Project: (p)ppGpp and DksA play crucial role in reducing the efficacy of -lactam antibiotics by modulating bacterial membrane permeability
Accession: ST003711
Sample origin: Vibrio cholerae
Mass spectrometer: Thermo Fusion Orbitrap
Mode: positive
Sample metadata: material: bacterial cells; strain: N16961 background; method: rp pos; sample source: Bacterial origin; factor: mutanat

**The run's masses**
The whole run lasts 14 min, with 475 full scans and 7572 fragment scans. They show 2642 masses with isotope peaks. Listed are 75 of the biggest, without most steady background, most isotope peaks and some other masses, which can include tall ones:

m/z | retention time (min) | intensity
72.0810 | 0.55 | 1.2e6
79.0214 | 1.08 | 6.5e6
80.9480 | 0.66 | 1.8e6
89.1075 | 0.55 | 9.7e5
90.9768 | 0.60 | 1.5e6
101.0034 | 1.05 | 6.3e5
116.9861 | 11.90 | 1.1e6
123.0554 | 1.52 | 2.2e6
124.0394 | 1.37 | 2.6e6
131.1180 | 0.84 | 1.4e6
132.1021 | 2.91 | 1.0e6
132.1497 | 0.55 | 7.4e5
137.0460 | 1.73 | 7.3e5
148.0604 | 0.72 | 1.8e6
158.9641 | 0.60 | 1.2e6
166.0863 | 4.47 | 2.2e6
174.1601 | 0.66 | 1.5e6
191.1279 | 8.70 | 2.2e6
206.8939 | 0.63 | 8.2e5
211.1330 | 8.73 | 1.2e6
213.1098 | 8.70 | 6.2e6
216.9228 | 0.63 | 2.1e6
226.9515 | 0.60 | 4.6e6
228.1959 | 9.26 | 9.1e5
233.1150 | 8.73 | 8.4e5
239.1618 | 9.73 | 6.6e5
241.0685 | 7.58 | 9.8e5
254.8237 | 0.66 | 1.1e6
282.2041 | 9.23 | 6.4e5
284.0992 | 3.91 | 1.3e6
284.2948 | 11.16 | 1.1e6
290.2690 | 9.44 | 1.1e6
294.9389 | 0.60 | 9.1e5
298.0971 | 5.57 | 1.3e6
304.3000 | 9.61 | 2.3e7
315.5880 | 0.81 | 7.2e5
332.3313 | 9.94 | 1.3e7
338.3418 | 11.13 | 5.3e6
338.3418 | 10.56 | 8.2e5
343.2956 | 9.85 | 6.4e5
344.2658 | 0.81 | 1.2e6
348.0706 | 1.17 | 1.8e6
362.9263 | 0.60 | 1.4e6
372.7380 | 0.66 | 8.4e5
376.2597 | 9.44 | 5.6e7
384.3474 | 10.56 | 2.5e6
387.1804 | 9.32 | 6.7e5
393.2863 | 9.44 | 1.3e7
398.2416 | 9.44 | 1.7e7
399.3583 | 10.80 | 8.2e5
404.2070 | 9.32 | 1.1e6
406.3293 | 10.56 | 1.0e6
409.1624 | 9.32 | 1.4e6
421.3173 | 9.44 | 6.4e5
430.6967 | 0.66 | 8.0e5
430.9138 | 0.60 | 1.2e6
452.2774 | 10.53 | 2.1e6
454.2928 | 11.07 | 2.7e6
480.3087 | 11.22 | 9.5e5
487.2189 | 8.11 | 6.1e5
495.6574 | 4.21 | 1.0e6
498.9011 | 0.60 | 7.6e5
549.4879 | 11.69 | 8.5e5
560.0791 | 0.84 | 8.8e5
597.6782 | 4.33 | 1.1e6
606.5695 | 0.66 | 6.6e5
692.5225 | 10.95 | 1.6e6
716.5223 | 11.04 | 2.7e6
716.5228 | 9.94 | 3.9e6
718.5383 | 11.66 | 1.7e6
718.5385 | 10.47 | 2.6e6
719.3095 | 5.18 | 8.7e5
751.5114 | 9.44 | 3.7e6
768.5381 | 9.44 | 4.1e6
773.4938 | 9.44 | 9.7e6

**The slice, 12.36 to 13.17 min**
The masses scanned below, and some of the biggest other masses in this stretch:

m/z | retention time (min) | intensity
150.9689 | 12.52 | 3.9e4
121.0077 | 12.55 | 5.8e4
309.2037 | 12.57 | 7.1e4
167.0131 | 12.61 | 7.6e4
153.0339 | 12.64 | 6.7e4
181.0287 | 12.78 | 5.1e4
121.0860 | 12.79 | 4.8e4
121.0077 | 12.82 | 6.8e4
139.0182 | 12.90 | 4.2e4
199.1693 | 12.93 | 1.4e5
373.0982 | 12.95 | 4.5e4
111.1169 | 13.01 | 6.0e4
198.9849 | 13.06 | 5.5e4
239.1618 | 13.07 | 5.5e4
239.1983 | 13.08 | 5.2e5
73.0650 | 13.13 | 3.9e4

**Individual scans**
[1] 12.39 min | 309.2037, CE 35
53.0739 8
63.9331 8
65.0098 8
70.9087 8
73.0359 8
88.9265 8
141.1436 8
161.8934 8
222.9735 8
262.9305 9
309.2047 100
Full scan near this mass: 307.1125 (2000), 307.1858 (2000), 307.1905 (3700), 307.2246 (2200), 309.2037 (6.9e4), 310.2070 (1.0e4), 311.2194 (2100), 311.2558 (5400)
Best ion formula, uncertain: C16H30NaO4+. A better scan would help confirm this.

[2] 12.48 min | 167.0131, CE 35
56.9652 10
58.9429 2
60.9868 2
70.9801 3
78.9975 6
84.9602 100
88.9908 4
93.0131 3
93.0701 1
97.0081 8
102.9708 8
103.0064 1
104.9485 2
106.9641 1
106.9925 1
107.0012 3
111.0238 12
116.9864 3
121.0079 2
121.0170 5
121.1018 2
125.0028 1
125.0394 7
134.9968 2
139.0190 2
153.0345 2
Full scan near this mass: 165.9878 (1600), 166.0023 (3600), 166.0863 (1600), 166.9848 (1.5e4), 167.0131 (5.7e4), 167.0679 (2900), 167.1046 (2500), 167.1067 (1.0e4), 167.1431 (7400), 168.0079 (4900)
Reads as calcium adduct ion (CaC5H7N2O2+). (p = 0.70)

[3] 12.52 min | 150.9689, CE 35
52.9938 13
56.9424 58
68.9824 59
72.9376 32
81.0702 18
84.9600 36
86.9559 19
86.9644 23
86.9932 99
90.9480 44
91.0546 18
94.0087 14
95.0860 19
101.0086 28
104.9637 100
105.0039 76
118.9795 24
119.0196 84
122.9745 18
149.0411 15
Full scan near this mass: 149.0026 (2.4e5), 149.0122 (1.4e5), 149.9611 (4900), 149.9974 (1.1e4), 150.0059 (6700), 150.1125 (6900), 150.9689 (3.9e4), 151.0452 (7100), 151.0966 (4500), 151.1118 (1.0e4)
Neutral losses: CO to 122.9745, CH2O2 to 104.9637, C2H4O2 to 90.9480. Formula: undetermined. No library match.

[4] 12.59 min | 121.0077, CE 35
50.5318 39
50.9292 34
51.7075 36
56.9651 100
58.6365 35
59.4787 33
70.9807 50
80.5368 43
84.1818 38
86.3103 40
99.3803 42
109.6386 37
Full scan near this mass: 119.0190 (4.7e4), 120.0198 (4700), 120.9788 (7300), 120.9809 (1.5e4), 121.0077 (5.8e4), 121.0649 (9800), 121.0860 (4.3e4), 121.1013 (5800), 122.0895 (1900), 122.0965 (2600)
Reads as calcium adduct ion (CaC4H5N2+). A better scan would help confirm this. (p = 0.90) The spectrum may be mixed.

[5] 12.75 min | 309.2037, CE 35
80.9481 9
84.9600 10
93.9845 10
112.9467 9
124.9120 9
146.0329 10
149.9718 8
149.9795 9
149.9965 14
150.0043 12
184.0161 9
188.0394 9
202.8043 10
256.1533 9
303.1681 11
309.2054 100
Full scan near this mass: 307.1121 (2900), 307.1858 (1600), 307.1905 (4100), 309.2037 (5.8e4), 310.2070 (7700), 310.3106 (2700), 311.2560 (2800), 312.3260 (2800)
Best ion formula, uncertain: C16H30NaO4+. A better scan would help confirm this.

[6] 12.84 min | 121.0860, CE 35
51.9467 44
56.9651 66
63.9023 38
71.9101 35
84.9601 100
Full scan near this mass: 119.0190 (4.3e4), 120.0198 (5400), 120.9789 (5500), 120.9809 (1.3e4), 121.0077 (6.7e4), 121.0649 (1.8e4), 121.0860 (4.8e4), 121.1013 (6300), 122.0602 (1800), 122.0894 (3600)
Best ion formula, uncertain: C5H13O3+. Much of the strong signal is not assigned to this ion. The spectrum may be mixed.

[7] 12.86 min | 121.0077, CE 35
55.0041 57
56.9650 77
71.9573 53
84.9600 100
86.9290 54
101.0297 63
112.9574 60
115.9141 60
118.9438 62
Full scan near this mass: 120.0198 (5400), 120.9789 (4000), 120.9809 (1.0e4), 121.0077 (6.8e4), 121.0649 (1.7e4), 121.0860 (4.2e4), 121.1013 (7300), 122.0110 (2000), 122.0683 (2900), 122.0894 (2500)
Reads as inorganic or metal-containing ion. (p = 0.65) The spectrum may be mixed.

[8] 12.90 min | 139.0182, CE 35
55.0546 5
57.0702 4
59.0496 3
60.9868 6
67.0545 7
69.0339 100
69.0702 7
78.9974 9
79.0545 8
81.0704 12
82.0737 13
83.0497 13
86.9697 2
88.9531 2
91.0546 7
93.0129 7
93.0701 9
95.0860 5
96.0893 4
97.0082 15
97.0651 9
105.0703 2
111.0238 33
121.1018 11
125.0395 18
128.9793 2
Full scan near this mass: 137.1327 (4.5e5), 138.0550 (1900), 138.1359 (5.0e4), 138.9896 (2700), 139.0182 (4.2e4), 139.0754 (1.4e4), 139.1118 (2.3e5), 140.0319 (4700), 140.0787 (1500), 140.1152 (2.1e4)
Neutral losses: CO to 111.0238. Formula: undetermined. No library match. The spectrum may be mixed.

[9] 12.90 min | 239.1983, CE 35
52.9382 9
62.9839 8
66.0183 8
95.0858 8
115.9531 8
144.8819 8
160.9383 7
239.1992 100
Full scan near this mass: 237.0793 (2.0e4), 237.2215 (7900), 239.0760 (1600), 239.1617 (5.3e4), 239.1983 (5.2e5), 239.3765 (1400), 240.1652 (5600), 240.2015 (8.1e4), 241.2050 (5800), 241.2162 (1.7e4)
Best ion formula, uncertain: C13H28NaO2+. Another ion of the same compound would help confirm this.

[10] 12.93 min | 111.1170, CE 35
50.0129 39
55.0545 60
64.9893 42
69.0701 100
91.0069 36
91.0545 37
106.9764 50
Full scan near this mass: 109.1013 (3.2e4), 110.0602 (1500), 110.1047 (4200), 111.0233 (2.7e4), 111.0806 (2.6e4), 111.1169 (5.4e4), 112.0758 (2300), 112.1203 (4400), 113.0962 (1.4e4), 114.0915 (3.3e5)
Composition C8H15+; not identified further.

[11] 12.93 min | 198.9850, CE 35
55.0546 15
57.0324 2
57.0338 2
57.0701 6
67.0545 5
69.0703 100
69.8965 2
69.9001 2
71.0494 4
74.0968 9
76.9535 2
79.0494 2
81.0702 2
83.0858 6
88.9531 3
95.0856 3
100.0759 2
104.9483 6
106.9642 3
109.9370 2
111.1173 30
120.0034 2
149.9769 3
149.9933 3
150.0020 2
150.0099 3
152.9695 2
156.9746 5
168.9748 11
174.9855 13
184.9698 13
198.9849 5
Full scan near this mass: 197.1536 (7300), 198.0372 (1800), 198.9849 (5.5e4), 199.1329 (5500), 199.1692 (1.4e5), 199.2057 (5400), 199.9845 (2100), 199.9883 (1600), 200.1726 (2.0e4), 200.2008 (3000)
Formula: undetermined. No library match. The spectrum may be mixed.

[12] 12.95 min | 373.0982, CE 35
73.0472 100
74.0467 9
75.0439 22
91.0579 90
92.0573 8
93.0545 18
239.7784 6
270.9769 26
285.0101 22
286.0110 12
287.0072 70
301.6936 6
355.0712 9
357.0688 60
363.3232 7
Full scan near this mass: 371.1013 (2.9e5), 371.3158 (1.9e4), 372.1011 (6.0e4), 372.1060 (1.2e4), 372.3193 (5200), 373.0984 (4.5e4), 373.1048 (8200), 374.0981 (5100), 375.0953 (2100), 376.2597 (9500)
Reads as siloxane background ion. (p = 0.95)

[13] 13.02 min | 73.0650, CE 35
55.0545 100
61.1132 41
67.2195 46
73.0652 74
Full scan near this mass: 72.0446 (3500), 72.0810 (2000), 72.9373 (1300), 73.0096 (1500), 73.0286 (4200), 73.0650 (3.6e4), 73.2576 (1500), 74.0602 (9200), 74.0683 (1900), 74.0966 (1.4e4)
Composition C4H9O+; not identified further. A better scan would help confirm this. (p = 0.97).
Peak formulas, by exact mass: 73.0652 = precursor; 55.0545 = C4H7+ (H2O lost)
Ranked candidates for C4H8O [M+H]+: 0.13 2-methylpropanal, CC(C)C=O; 0.07 Butanone, CCC(C)=O; 0.03 Butanal, CCCC=O; 0.77 none of these

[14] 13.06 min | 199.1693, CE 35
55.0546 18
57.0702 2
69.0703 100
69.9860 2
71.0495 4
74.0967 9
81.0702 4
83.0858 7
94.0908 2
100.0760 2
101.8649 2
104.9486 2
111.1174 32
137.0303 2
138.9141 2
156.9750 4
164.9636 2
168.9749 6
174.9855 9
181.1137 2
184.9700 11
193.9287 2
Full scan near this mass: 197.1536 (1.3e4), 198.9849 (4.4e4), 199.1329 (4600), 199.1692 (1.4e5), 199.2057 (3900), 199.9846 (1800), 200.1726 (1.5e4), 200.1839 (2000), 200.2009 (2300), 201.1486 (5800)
C12H23O2+; most likely C12H22O2 as [M+H]+. No structure assigned. (p = 0.86).
Peak formulas, by exact mass: 111.1174 = C8H15+ (C4H8O2 lost); 83.0858 = C6H11+ (C6H12O2 lost); 81.0702 = C6H9+ (C6H14O2 lost); 69.0703 = C5H9+ (C7H14O2 lost); 55.0546 = C4H7+ (C8H16O2 lost)

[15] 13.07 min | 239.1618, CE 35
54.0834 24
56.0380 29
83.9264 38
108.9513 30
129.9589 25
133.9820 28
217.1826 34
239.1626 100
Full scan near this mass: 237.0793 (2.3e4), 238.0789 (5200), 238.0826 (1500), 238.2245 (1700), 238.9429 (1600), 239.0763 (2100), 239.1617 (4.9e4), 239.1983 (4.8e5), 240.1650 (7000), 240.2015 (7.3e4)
Reads as siloxane background ion. A better scan would help confirm this. (p = 0.93) The spectrum may be mixed.

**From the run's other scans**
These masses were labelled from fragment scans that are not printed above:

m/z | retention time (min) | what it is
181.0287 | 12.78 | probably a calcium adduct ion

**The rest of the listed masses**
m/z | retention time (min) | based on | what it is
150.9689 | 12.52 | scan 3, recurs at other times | unassigned (perhaps background, or a peak's tail)
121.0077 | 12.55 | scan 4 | probably a calcium adduct ion
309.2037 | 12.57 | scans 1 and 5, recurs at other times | tentatively C16H30NaO4+ (perhaps background, or a peak's tail)
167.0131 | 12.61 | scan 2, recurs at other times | probably a calcium adduct ion (perhaps background, or a peak's tail)
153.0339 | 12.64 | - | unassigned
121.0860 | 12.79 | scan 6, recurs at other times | tentatively C5H13O3+ (the spectrum may be mixed) (perhaps background, or a peak's tail)
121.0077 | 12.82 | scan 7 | probably an inorganic or metal-containing ion
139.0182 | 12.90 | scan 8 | unassigned
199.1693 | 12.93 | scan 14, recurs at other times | probably C12H22O2 [M+H]+ (perhaps background, or a peak's tail)
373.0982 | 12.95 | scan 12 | probably a siloxane background ion
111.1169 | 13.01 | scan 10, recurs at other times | probably C8H15+ (perhaps background, or a peak's tail)
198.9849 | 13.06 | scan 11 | unassigned
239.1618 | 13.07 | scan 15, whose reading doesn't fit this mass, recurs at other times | unassigned (perhaps background, or a peak's tail)
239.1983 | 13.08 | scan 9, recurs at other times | tentatively C13H28NaO2+ (perhaps background, or a peak's tail)
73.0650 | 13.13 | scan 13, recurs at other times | probably C4H9O+ (perhaps background, or a peak's tail)